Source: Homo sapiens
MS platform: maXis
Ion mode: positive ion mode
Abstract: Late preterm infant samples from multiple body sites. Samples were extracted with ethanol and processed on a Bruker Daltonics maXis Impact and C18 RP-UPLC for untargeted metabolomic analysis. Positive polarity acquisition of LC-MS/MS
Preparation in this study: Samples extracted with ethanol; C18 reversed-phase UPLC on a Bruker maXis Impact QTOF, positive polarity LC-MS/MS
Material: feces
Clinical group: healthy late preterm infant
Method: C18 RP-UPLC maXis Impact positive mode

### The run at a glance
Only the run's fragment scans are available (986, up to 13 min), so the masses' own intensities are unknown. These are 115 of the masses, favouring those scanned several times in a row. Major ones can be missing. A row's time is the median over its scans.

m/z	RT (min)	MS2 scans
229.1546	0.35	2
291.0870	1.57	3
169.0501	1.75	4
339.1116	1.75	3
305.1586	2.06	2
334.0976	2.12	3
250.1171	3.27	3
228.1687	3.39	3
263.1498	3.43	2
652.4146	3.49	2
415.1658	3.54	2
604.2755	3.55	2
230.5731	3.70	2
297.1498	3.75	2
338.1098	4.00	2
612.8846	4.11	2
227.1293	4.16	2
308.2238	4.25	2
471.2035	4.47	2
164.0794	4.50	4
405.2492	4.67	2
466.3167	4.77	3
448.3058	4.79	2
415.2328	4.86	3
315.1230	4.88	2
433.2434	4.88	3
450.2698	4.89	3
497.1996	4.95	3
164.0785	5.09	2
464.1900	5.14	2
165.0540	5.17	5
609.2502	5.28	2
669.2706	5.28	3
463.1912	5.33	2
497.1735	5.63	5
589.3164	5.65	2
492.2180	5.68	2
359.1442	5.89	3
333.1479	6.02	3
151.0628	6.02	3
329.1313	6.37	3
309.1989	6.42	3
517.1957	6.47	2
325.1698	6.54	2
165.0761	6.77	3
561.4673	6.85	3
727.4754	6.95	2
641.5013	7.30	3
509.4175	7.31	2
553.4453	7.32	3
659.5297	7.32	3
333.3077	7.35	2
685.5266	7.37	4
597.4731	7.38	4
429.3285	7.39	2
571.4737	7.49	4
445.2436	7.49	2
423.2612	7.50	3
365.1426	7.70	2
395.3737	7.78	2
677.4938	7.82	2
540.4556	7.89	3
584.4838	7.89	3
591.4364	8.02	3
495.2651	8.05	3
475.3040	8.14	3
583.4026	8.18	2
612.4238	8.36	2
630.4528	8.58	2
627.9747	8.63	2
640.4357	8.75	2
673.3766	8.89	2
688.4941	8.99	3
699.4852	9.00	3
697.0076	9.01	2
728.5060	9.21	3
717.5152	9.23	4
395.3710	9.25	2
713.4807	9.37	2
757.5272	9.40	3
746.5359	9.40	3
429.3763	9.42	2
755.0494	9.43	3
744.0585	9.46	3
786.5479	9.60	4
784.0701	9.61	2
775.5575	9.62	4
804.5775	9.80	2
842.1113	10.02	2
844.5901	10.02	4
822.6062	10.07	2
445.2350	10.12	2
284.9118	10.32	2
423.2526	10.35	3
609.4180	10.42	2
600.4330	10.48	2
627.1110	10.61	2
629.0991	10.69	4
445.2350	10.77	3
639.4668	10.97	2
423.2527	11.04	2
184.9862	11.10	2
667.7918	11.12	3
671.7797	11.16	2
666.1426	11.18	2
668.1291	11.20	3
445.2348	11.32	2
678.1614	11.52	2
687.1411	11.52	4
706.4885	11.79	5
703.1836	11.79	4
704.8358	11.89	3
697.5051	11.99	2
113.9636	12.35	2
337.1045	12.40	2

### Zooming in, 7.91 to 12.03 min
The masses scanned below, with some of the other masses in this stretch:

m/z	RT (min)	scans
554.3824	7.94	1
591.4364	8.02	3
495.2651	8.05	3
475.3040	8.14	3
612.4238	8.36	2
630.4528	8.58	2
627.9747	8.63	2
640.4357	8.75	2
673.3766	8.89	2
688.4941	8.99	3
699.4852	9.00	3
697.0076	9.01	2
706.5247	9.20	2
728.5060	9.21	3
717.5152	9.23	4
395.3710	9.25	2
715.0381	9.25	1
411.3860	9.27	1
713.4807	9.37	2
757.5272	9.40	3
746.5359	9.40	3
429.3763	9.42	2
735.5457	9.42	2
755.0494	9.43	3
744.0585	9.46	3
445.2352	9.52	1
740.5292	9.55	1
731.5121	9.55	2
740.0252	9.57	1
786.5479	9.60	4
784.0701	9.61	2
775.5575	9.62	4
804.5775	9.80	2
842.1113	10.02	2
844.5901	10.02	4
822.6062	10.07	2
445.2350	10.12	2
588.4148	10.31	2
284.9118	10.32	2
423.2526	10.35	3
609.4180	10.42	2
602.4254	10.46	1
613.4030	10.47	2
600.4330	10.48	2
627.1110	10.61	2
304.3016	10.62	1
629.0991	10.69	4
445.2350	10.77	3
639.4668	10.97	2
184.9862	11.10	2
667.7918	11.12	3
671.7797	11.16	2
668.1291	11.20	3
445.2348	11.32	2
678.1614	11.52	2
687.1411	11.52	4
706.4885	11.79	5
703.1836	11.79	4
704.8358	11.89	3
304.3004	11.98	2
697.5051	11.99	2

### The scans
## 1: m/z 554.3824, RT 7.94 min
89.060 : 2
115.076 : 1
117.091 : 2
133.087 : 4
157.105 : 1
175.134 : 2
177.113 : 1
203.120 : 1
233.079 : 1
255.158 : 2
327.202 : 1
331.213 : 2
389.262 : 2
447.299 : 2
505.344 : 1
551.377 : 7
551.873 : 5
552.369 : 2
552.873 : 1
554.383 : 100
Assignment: By mass alone: 133.087 C6H13O3+, 115.076 C6H11O2+, 89.060 C4H9O2+. Possible markers: 133.087 (polyethylene glycol unit), 89.060 (polyethylene glycol unit). No confident formula. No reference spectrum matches.

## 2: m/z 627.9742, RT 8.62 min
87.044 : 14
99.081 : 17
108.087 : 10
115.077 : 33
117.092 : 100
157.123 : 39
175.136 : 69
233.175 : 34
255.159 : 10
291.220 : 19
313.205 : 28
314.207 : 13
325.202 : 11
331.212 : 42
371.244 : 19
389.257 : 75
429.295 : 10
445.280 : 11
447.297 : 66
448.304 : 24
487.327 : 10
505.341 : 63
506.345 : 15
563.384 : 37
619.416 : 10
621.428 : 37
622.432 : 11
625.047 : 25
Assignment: By mass alone: 157.123 C9H17O2+, 115.077 C6H11O2+, 99.081 C6H11O+, 87.044 C4H7O2+. No confident formula. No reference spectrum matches.

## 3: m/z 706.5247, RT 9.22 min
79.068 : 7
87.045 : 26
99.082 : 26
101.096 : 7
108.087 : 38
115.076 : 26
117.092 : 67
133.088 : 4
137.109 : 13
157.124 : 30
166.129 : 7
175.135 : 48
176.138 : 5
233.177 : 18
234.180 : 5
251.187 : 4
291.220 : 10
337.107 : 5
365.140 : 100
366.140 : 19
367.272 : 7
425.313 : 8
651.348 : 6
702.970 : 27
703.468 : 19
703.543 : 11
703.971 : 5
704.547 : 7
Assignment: By mass alone: 157.124 C9H17O2+, 137.109 C8H13N2+, 117.092 C6H13O2+, 99.082 C6H11O+, 87.045 C4H7O2+. No confident formula. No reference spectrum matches.

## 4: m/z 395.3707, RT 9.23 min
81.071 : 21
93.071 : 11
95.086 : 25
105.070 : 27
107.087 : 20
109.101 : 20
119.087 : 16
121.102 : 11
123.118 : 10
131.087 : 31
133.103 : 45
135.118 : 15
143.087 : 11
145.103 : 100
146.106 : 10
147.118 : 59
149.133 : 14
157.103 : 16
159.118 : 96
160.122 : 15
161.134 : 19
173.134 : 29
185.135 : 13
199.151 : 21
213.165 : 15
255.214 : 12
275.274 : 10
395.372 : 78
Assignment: Tentative composition C29H47+. Class: Steroids and steroid derivatives.
Peaks:
81.071: C6H9+
95.086: C7H11+
105.070: C8H9+
107.087: C8H11+
109.101: C8H13+
119.087: C9H11+
121.102: C9H13+
123.118: C9H15+
131.087: C10H11+
133.103: C10H13+
135.118: C10H15+
143.087: C11H11+
145.103: C11H13+
147.118: C11H15+
149.133: C11H17+
159.118: C12H15+
161.134: C12H17+
173.134: C13H17+
213.165: C16H21+
275.274: C20H35+
395.372: precursor
Candidates, with the chance of each:
19% Ikshusterol, CCC(CCC(C)C1CCC2C3C(O)C=C4CC(O)CCC4(C)C3CCC12C)C(C)C as [M+H-2H2O]+
4% Stigmast-4-ene-3,6-diol, CCC(CCC(C)C1CCC2C3CC(O)C4=CC(O)CCC4(C)C3CCC12C)C(C)C as [M+H-2H2O]+
4% CCC(CCC(C)C1CCC2C3C=CC4=CC=CCC4(C)C3CCC12C)C(C)C as [M+H]+
73% not listed

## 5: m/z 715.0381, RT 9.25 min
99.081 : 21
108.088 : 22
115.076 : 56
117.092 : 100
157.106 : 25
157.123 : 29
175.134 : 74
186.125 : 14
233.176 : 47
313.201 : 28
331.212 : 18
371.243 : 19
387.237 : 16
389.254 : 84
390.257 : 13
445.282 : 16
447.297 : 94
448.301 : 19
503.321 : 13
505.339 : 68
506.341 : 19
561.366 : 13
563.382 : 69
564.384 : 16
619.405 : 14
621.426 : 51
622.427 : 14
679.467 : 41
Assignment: By mass alone: 117.092 C6H13O2+, 115.076 C6H11O2+. No confident formula. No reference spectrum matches.

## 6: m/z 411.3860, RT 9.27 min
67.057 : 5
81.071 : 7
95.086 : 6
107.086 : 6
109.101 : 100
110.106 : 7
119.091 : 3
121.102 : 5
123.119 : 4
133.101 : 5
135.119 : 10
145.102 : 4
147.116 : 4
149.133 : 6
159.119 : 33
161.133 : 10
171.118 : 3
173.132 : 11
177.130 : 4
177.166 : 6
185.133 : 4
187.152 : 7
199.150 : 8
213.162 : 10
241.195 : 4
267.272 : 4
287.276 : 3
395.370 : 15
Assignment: Likely formula C26H50O3 ([M+H]+, ion C26H51O3+). A better scan would help confirm this.
Peaks:
81.071: C6H9+
95.086: C7H11+
107.086: C8H11+
109.101: C8H13+
121.102: C9H13+
133.101: C10H13+
149.133: C11H17+
161.133: C12H17+
173.132: C13H17+

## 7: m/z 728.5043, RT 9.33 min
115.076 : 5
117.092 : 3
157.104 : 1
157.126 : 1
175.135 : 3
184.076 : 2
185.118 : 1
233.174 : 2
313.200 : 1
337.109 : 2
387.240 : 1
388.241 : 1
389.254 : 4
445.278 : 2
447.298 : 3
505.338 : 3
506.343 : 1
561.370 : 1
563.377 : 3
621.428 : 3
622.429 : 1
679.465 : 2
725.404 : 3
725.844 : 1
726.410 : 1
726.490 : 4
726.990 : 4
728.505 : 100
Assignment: By mass alone: 117.092 C6H13O2+, 115.076 C6H11O2+. No confident formula. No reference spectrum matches.

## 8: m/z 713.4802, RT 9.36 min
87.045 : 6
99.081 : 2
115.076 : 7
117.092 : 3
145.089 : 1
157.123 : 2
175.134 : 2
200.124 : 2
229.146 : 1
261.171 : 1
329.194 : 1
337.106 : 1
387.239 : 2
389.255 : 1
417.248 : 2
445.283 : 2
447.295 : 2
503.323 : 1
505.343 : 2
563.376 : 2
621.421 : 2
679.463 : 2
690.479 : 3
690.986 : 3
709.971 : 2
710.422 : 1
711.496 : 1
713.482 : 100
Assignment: By mass alone: 157.123 C9H17O2+, 117.092 C6H13O2+, 99.081 C6H11O+, 87.045 C4H7O2+. No confident formula. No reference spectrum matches.

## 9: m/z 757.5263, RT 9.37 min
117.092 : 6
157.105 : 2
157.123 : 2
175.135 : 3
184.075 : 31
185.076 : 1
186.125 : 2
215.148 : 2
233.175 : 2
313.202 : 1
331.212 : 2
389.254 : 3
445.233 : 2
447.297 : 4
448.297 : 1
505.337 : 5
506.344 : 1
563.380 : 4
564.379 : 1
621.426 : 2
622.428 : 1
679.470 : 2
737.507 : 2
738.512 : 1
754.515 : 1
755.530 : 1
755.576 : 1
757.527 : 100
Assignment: Tentative composition C42H75N2NaO6P+. Another ion of the same compound would help confirm this.
Peaks:
117.092: C6H13O2+
157.123: C9H17O2+
175.135: C9H19O3+
186.125: C11H17NNa+
389.254: C17H39N2NaO4P+
505.337: C23H51N2NaO6P+
757.527: precursor

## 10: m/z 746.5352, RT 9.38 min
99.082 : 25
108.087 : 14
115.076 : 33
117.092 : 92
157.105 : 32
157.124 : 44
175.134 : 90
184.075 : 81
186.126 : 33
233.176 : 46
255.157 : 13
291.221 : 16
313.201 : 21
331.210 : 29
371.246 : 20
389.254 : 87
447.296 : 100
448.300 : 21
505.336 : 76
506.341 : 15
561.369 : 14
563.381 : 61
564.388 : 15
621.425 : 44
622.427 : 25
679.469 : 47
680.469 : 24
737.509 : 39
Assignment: By mass alone: 157.124 C9H17O2+, 115.076 C6H11O2+. No confident formula. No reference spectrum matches.

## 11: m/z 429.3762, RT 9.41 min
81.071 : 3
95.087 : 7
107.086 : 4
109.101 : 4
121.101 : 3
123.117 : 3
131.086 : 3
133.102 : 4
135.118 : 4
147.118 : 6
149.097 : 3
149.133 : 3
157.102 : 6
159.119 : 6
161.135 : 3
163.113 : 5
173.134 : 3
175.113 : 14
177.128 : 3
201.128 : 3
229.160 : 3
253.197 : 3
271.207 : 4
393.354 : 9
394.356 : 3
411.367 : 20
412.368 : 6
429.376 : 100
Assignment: The ion is C29H49O2+. Class: Steroids and steroid derivatives.
Peaks:
81.071: C6H9+
95.087: C7H11+
107.086: C8H11+
109.101: C8H13+
121.101: C9H13+
123.117: C9H15+
131.086: C10H11+
133.102: C10H13+
135.118: C10H15+
147.118: C11H15+
149.097: C10H13O+
149.133: C11H17+
157.102: C12H13+
173.134: C13H17+
175.113: C12H15O+
177.128: C12H17O+
201.128: C14H17O+
229.160: C16H21O+
271.207: C19H27O+
393.354: C29H45+ (loss of 2 H2O)
429.376: precursor

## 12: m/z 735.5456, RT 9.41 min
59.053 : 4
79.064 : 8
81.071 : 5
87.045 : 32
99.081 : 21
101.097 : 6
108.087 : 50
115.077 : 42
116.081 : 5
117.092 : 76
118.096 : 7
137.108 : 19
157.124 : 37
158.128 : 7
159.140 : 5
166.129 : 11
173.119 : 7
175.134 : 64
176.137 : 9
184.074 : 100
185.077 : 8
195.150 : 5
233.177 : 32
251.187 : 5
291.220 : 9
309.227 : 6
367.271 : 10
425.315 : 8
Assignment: Tentative composition C42H76N2O6P+. A better scan would help confirm this.
Peaks:
87.045: C4H7O2+
99.081: C6H11O+
101.097: C6H13O+
115.077: C6H11O2+
117.092: C6H13O2+
137.108: C8H13N2+
173.119: C9H17O3+
175.134: C9H19O3+
184.074: C5H15NO4P+
367.271: C17H40N2O4P+
425.315: C20H46N2O5P+

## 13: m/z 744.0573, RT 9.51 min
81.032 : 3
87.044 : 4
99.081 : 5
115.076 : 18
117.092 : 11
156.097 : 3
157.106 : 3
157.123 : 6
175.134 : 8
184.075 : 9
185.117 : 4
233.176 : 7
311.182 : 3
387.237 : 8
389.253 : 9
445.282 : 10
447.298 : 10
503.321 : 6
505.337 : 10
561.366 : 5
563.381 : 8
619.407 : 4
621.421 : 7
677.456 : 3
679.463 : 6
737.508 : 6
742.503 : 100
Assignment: By mass alone: 117.092 C6H13O2+, 115.076 C6H11O2+. No confident formula. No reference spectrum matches.

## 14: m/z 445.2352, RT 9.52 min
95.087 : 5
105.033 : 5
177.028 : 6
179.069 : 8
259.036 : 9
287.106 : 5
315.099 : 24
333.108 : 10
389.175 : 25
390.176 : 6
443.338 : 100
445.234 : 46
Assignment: Tentative composition C20H39NaO7P+. Much of the strong signal is not assigned to this ion.

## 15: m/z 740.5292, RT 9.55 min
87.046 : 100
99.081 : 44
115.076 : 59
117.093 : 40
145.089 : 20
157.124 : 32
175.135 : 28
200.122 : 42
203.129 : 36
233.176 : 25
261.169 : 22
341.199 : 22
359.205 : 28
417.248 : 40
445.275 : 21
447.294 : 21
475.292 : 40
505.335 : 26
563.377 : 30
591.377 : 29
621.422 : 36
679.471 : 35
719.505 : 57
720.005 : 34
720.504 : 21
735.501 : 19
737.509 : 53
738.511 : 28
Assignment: By mass alone: 115.076 C6H11O2+, 99.081 C6H11O+. No confident formula. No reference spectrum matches.

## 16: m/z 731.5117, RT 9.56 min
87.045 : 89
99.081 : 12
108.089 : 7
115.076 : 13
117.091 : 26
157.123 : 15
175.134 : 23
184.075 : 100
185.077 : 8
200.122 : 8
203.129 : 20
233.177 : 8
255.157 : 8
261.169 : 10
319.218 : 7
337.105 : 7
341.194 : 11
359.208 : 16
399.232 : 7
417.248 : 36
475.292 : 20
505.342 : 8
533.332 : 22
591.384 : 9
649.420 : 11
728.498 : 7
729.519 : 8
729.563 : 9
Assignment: By mass alone: 157.123 C9H17O2+, 99.081 C6H11O+, 87.045 C4H7O2+. No confident formula. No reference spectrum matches.

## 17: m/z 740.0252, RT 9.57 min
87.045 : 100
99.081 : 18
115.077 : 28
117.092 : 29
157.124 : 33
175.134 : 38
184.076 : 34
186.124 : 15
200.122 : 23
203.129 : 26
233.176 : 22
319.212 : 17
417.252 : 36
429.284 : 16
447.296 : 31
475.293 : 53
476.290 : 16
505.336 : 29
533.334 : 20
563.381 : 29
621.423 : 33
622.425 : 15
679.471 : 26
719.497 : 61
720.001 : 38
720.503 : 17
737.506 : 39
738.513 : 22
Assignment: By mass alone: 99.081 C6H11O+, 87.045 C4H7O2+. No confident formula. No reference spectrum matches.

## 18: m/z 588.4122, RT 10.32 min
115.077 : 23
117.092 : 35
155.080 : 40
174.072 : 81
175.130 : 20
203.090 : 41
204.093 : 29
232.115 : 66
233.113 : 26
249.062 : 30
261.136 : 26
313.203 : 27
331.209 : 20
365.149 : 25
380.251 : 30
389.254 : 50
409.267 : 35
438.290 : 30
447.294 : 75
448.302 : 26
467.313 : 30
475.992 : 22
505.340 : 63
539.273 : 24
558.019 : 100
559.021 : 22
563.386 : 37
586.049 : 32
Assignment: By mass alone: 117.092 C6H13O2+, 115.077 C6H11O2+. No confident formula. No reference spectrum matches.

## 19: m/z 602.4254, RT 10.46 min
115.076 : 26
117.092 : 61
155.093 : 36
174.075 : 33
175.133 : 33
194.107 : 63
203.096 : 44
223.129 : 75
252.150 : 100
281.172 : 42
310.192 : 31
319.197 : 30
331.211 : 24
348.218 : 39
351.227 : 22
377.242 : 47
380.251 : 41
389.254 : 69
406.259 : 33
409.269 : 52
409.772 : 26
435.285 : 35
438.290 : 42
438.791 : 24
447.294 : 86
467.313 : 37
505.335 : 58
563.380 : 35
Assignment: By mass alone: 155.093 C6H11N4O+. No confident formula. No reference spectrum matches.

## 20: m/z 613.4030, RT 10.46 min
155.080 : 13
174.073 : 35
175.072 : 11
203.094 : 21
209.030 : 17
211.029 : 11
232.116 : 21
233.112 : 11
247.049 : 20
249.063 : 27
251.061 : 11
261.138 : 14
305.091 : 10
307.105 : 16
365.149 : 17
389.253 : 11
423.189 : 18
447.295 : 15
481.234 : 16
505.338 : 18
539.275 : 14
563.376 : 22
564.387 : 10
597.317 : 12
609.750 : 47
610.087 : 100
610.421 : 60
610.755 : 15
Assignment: No confident formula. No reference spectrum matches.

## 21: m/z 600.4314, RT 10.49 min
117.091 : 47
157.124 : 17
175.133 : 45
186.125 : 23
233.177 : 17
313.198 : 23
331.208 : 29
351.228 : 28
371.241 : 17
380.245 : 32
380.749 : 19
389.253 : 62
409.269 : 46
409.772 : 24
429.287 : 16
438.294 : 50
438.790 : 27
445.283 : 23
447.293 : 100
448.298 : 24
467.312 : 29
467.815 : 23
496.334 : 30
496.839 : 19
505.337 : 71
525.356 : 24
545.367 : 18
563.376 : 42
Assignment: By mass alone: 157.124 C9H17O2+. No confident formula. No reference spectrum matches.

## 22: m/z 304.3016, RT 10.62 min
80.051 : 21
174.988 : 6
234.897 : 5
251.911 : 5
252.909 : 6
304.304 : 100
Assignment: By mass alone: 80.051 C5H6N+. Ranked ion formulas (unconfirmed): C21H38N+, score 0.33. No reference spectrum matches.

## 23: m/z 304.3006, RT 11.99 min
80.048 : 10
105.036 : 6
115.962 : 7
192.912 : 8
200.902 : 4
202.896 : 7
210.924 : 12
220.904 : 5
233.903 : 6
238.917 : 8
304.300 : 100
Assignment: The ion is C21H38N+. A better scan would help confirm this.

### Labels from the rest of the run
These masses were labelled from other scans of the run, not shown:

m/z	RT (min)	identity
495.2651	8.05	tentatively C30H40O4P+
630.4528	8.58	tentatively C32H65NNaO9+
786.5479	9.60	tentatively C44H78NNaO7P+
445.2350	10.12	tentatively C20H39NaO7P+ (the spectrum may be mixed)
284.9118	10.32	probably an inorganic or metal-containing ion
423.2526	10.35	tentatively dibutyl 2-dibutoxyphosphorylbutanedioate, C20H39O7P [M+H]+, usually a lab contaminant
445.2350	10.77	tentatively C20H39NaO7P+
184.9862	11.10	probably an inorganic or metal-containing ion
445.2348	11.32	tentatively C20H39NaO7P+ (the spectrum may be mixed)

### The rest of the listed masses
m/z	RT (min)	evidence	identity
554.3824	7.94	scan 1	not assigned
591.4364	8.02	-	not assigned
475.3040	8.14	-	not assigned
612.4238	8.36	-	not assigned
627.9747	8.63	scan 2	not assigned
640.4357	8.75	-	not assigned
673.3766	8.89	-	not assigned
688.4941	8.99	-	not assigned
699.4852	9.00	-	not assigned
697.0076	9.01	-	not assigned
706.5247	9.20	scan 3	not assigned
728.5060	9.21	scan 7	not assigned
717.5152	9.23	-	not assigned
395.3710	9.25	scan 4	tentatively C29H47+
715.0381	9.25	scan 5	not assigned
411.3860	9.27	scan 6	probably C26H50O3 [M+H]+
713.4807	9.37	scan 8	not assigned
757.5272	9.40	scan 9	tentatively C42H75N2NaO6P+
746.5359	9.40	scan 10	not assigned
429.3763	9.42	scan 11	C29H49O2+
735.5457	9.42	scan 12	tentatively C42H76N2O6P+
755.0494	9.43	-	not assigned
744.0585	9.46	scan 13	not assigned
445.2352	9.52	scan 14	tentatively C20H39NaO7P+ (the spectrum may be mixed)
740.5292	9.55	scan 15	not assigned
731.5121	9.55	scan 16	not assigned
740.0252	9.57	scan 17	not assigned
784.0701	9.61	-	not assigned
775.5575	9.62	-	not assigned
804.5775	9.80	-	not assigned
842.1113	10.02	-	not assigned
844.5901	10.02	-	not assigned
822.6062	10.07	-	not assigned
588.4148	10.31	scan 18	not assigned
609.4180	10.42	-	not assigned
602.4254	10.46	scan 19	not assigned
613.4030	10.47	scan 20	not assigned
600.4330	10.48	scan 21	not assigned
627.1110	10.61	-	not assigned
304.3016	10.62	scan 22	not assigned
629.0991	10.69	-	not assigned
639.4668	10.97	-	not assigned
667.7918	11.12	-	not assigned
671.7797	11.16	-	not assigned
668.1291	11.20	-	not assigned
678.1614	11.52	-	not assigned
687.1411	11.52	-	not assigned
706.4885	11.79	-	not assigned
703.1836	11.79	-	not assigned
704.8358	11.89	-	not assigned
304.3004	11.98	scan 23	probably C21H38N+
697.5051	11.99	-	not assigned